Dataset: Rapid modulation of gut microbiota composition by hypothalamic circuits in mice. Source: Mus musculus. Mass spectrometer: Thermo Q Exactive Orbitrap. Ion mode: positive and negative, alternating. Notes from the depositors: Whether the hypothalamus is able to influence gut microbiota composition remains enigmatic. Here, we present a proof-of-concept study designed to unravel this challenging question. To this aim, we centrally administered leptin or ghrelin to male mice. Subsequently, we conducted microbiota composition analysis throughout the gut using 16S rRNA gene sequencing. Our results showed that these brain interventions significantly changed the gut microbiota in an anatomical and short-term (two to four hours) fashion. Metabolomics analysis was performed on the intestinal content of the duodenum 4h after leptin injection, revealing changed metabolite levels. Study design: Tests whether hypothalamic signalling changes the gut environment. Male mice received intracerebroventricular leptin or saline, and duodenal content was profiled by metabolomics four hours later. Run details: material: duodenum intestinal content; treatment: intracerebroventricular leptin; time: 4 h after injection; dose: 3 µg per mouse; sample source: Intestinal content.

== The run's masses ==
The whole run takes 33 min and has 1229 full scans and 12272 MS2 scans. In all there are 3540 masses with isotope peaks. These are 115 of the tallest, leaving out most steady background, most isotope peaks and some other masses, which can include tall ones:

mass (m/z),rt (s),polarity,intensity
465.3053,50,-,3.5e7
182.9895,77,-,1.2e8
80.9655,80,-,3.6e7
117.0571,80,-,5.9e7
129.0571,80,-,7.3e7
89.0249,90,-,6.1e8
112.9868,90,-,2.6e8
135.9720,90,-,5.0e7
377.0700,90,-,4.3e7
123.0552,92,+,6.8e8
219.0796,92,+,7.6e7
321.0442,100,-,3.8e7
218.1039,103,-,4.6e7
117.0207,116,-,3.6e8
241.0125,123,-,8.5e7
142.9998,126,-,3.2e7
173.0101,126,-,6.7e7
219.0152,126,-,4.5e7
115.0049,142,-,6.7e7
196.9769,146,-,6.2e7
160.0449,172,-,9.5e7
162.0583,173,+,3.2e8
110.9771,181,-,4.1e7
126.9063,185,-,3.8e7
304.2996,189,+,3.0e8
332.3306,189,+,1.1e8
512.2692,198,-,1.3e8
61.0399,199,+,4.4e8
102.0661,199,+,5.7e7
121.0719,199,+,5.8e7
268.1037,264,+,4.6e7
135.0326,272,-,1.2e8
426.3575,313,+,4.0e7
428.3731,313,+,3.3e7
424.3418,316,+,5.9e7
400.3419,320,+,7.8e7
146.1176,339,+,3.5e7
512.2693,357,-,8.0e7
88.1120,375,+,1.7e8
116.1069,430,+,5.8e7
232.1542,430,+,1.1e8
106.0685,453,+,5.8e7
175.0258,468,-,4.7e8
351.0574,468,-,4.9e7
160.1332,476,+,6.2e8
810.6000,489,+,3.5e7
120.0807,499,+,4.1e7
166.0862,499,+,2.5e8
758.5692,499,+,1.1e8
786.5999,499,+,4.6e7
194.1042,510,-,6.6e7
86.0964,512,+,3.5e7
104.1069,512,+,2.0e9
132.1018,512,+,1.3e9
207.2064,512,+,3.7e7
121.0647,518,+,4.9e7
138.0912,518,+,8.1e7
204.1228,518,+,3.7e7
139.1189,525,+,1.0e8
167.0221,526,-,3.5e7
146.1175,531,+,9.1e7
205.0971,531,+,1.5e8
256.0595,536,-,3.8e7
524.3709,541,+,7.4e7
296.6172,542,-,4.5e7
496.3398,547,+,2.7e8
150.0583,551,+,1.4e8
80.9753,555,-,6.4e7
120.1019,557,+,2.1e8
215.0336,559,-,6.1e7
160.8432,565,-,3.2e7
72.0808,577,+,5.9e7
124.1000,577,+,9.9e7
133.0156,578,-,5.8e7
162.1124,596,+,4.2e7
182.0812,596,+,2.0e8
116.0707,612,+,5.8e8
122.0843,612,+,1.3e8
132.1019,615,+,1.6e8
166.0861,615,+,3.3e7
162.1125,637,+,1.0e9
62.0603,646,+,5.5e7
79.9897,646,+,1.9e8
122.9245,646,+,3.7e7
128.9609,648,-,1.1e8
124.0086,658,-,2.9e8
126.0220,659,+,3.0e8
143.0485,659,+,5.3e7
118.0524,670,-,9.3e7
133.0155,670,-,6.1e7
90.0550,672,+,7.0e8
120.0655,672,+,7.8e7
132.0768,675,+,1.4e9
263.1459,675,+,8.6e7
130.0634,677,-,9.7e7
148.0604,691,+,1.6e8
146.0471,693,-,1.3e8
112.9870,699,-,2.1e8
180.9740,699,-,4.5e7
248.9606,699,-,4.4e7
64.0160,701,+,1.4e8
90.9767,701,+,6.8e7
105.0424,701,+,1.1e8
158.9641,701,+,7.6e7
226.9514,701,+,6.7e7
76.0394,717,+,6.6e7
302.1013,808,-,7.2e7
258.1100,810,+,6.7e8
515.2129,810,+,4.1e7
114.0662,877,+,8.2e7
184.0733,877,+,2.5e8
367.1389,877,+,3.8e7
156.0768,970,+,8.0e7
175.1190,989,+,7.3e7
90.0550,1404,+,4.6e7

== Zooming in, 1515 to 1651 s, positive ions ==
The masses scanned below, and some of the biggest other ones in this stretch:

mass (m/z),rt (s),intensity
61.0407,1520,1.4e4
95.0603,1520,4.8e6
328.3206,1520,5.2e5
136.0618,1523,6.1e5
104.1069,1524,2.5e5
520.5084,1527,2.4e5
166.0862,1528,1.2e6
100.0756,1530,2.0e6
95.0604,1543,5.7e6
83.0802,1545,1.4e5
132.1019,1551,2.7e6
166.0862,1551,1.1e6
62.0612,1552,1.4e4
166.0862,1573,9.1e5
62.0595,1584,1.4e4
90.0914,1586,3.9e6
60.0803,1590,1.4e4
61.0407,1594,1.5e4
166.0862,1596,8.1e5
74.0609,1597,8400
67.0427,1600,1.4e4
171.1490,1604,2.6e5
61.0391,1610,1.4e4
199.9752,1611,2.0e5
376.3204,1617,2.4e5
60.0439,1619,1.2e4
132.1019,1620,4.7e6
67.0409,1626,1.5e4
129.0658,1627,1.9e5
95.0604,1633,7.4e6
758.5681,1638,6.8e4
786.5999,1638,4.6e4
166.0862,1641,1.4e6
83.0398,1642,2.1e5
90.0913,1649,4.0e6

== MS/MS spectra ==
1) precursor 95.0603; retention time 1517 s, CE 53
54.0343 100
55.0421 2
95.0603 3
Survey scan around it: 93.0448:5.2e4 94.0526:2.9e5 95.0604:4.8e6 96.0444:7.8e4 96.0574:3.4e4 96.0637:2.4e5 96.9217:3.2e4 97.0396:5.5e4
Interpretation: The ion is C5H7N2+. Confidence 1.00.
Peaks:
54.0343 = C3H4N+ (loss of C2H3N)
95.0603 = C5H7N2+ (precursor)

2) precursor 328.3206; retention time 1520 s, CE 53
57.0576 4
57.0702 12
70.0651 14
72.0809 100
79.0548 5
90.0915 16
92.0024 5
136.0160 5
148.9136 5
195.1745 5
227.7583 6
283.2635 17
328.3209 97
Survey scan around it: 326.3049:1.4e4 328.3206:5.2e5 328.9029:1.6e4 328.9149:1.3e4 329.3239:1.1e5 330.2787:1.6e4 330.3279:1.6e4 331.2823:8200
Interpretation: Ion C20H42NO2+, likely [M+H]+ of C20H41NO2; structure open. Confidence 0.97. Likely class: Fatty Acyls.
Chance of each structure for C20H41NO2 [M+H]+:
2-(dimethylamino)ethyl hexadecanoate, CCCCCCCCCCCCCCCC(=O)OCCN(C)C, p=16%
1-(dimethylamino)ethyl hexadecanoate, CCCCCCCCCCCCCCCC(=O)OC(C)N(C)C, p=9%
other, p=75%
Peaks:
57.0702 = C4H9+
70.0651 = C4H8N+
72.0809 = C4H10N+
79.0548 = C6H7+
90.0915 = C4H12NO+
283.2635 = C18H35O2+ (loss of C2H7N)
328.3209 = C20H42NO2+ (precursor)

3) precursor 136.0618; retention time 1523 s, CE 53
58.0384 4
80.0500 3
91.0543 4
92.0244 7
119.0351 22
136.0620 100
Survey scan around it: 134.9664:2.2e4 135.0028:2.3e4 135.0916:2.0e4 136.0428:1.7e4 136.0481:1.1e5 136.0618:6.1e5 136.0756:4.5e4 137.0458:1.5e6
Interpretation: The ion is C5H6N5+. Confidence 1.00. Likely class: Imidazopyrimidines.
Peaks:
92.0244 = C4H2N3+ (loss of CH4N2)
119.0351 = C5H3N4+ (loss of NH3)
136.0620 = C5H6N5+ (precursor)

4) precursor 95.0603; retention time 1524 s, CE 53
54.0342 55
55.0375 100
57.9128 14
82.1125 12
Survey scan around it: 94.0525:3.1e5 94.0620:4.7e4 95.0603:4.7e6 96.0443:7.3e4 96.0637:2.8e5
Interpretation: Tentative composition C5H7N2+. Much of the strong signal is not assigned to this ion.

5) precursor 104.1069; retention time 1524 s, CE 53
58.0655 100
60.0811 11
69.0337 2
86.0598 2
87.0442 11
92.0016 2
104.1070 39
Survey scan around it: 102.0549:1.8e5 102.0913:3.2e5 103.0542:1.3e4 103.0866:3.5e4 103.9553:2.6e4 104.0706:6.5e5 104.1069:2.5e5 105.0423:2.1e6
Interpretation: The ion is C5H14NO+. Confidence 1.00. Likely class: Organonitrogen compounds.
Peaks:
58.0655 = C3H8N+ (loss of C2H6O)
60.0811 = C3H10N+ (loss of C2H4O)
104.1070 = C5H14NO+ (precursor)

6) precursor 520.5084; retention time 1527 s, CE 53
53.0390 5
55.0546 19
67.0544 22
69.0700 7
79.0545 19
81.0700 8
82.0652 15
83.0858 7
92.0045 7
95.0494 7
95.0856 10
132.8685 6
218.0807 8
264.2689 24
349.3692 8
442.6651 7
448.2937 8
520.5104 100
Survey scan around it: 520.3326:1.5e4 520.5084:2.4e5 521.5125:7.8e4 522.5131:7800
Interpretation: [M+H-H2O]+ of Cer 18:1;O2/16:0, C34H67NO3 (rule-based lipid annotation).
Peaks:
53.0390 = C4H5+
55.0546 = C4H7+
67.0544 = C5H7+
69.0700 = C5H9+
79.0545 = C6H7+
81.0700 = C6H9+
82.0652 = C5H8N+
83.0858 = C6H11+
95.0494 = C6H7O+
95.0856 = C7H11+
264.2689 = C18H34N+
520.5104 = C34H66NO2+ (precursor)

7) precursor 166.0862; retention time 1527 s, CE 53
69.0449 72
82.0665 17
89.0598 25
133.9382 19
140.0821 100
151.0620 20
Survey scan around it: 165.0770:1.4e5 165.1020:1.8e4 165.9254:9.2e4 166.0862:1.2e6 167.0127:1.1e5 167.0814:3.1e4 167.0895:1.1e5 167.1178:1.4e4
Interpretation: Tentative composition C9H12NO2+.

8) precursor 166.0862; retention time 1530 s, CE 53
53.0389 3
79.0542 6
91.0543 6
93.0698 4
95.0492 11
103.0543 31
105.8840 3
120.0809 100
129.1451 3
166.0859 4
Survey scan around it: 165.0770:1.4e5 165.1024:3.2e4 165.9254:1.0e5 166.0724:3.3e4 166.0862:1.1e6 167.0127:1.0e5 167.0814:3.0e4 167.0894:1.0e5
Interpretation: [M+H]+, C9H11NO2, NC(Cc1ccccc1)C(=O)O, Phenylalanine [level 2].
Peaks:
53.0389 = C4H5+
79.0542 = C6H7+ (loss of C3H5NO2)
91.0543 = C7H7+ benzyl/tropylium
93.0698 = C7H9+ (loss of C2H3NO2)
95.0492 = C6H7O+ (loss of C3H5NO)
103.0543 = C8H7+ (loss of CH5NO2)
120.0809 = C8H10N+ phenylalanine immonium
166.0859 = C9H12NO2+ (precursor)

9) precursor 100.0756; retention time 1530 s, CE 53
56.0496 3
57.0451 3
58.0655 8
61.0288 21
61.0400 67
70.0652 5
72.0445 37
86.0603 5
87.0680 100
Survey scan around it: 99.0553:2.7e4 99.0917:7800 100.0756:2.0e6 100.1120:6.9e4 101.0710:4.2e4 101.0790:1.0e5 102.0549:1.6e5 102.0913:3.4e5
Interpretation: The ion is C5H10NO+. Confidence 0.90.
Peaks:
58.0655 = C3H8N+ (loss of C2H2O)
70.0652 = C4H8N+ (loss of CH2O)
72.0445 = C3H6NO+ (loss of C2H4)
86.0603 = C4H8NO+ (loss of CH2)

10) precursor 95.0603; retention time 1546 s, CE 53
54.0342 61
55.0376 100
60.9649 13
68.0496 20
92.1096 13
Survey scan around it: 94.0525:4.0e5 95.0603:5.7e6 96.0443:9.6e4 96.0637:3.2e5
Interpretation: The ion is C5H7N2+. Much of the strong signal is not assigned to this ion.

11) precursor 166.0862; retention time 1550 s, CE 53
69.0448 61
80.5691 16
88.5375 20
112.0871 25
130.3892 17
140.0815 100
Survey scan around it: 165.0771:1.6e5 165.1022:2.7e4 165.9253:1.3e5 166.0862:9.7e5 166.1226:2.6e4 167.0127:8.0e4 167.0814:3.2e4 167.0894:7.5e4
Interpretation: Tentative composition C9H12NO2+. Much of the strong signal is not assigned to this ion.

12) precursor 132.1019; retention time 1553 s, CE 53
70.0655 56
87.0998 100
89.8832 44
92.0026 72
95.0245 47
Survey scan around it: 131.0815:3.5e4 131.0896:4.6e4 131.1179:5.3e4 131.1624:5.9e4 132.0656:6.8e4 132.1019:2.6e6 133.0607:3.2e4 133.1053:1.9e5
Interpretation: Ion C6H14NO2+, likely [M+H]+ of C6H13NO2; structure open. Much of the strong signal is not assigned to this ion.

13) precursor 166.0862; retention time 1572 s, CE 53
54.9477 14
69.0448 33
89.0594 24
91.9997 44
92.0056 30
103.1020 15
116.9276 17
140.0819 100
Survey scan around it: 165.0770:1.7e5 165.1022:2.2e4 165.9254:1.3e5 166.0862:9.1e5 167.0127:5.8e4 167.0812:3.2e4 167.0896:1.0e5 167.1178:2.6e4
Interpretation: Tentative composition C9H12NO2+. Much of the strong signal is not assigned to this ion.

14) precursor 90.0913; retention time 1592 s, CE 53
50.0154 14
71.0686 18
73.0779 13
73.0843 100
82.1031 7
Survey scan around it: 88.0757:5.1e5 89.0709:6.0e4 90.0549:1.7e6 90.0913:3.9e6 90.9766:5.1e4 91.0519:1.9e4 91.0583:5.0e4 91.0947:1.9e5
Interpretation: The ion is C4H12NO+. Much of the strong signal is not assigned to this ion.

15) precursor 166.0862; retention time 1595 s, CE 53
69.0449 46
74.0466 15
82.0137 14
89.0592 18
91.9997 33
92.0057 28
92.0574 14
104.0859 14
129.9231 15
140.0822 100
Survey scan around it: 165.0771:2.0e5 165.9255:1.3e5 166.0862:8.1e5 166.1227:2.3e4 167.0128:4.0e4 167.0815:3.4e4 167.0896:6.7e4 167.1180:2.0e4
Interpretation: Tentative composition C9H12NO2+. Much of the strong signal is not assigned to this ion.

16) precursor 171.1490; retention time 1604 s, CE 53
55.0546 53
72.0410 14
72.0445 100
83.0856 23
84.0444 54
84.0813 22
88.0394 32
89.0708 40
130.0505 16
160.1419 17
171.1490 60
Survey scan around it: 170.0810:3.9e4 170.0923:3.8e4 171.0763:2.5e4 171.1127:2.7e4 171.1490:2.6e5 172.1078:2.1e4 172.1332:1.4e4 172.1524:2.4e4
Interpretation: Ion C9H19N2O+, likely [M+H]+ of C9H18N2O; structure open. Confidence 0.71.
Chance of each structure for C9H18N2O [M+H]+:
3-Cyclohexyl-1,1-dimethylurea, CN(C)C(=O)NC1CCCCC1, p=11%
other, p=89%
Peaks:
55.0546 = C4H7+
72.0445 = C3H6NO+ (loss of C6H13N)
83.0856 = C6H11+ (loss of C3H8N2O)
84.0444 = C4H6NO+ (loss of C5H13N)
84.0813 = C5H10N+ (loss of C4H9NO)
89.0708 = C3H9N2O+ (loss of C6H10)
171.1490 = C9H19N2O+ (precursor)

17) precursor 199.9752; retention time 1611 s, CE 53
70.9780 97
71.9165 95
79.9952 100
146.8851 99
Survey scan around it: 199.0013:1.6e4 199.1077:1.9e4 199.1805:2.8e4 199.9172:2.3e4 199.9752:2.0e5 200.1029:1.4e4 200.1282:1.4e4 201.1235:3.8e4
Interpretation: Likely inorganic or metal-containing ion. Confidence 0.65.

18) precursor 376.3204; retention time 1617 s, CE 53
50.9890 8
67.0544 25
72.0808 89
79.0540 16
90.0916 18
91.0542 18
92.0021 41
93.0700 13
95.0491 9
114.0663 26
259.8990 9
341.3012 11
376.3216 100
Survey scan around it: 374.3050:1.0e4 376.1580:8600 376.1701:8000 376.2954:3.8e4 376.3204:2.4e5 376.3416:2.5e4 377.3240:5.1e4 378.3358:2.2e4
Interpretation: Ion C24H42NO2+, likely [M+H]+ of C24H41NO2; structure open. Confidence 0.91. Likely class: Fatty Acyls.
Chance of each structure for C24H41NO2 [M+H]+:
CCCCCC=CCC=CCC=CCC=CCCCC(=O)OCCN(C)C, p=46%
CCCCCCC#CC1CCCC1CC=CCCCC(=O)OCCN(C)C, p=9%
N-(4-hydroxybutyl)icosa-5,8,11,14-tetraenamide, CCCCCC=CCC=CCC=CCC=CCCCC(=O)NCCCCO, p=8%
other, p=37%
Peaks:
67.0544 = C5H7+
72.0808 = C4H10N+
79.0540 = C6H7+
90.0916 = C4H12NO+
91.0542 = C7H7+
93.0700 = C7H9+
95.0491 = C6H7O+
376.3216 = C24H42NO2+ (precursor)

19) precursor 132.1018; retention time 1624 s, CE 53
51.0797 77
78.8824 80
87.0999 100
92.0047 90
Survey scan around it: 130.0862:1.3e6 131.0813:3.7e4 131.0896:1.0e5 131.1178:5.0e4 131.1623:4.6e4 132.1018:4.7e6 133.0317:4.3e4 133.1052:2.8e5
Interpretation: The ion is C6H14NO2+. Much of the strong signal is not assigned to this ion.

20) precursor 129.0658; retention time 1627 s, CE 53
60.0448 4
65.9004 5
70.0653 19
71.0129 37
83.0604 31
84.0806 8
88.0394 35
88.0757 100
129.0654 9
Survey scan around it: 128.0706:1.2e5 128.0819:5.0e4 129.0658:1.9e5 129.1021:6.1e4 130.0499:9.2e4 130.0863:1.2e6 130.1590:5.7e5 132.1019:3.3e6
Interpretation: The ion is C5H9N2O2+. Confidence 1.00.
Peaks:
60.0448 = C2H6NO+ (loss of C3H3NO)
70.0653 = C4H8N+ (loss of CHNO2)
71.0129 = C3H3O2+ (loss of C2H6N2)
83.0604 = C4H7N2+ (loss of CH2O2)
88.0394 = C3H6NO2+ (loss of C2H3N)
129.0654 = C5H9N2O2+ (precursor)

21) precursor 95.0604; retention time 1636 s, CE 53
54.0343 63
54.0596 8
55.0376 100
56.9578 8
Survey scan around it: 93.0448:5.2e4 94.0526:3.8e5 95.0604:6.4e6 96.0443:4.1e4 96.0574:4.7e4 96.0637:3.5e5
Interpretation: Tentative composition C5H7N2+. Much of the strong signal is not assigned to this ion.

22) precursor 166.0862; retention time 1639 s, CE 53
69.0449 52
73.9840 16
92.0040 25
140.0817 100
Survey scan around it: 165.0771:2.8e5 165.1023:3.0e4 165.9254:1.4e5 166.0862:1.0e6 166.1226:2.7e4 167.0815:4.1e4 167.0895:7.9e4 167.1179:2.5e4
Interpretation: Tentative composition C9H12NO2+. Much of the strong signal is not assigned to this ion.

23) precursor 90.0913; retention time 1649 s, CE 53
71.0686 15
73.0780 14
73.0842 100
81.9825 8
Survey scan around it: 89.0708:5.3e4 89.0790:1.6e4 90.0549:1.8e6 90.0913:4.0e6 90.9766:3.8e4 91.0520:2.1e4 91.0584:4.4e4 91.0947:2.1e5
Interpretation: The ion is C4H12NO+. Much of the strong signal is not assigned to this ion.

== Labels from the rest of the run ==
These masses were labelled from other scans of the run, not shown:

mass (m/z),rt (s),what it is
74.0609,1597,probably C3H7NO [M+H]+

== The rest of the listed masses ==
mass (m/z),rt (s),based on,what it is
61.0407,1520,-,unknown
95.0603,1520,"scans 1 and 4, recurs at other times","C5H7N2+ (perhaps background, or a peak's tail)"
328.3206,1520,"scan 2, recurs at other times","probably C20H41NO2 [M+H]+ (perhaps background, or a peak's tail)"
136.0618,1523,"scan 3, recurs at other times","C5H6N5+ (perhaps background, or a peak's tail)"
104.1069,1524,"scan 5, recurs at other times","C5H14NO+ (perhaps background, or a peak's tail)"
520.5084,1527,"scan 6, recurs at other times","Cer 18:1;O2/16:0, C34H67NO3 [M+H-H2O]+ (perhaps background, or a peak's tail)"
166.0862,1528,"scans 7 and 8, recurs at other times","putatively Phenylalanine, C9H11NO2 [M+H]+ (perhaps background, or a peak's tail)"
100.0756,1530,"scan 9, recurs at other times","C5H10NO+ (perhaps background, or a peak's tail)"
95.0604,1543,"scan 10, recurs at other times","probably C5H7N2+ (the spectrum may be mixed) (perhaps background, or a peak's tail)"
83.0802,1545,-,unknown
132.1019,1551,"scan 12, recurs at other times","probably C6H13NO2 [M+H]+ (the spectrum may be mixed) (perhaps background, or a peak's tail)"
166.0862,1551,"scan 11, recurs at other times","tentatively C9H12NO2+ (the spectrum may be mixed) (perhaps background, or a peak's tail)"
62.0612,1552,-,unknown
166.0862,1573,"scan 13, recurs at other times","tentatively C9H12NO2+ (the spectrum may be mixed) (perhaps background, or a peak's tail)"
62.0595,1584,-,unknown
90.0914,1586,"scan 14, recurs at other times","probably C4H12NO+ (the spectrum may be mixed) (perhaps background, or a peak's tail)"
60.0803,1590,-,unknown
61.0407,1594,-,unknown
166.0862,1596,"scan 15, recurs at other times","tentatively C9H12NO2+ (the spectrum may be mixed) (perhaps background, or a peak's tail)"
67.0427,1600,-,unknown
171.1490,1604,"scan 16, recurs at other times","probably C9H18N2O [M+H]+ (perhaps background, or a peak's tail)"
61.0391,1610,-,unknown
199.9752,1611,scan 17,probably an inorganic or metal-containing ion
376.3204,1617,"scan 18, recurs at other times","probably C24H41NO2 [M+H]+ (perhaps background, or a peak's tail)"
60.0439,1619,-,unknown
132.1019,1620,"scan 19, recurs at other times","probably C6H14NO2+ (the spectrum may be mixed) (perhaps background, or a peak's tail)"
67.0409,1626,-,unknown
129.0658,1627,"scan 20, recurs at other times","C5H9N2O2+ (perhaps background, or a peak's tail)"
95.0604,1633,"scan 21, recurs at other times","tentatively C5H7N2+ (the spectrum may be mixed) (perhaps background, or a peak's tail)"
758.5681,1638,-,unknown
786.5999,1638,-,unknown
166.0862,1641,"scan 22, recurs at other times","tentatively C9H12NO2+ (the spectrum may be mixed) (perhaps background, or a peak's tail)"
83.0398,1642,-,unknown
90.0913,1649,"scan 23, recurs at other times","probably C4H12NO+ (the spectrum may be mixed) (perhaps background, or a peak's tail)"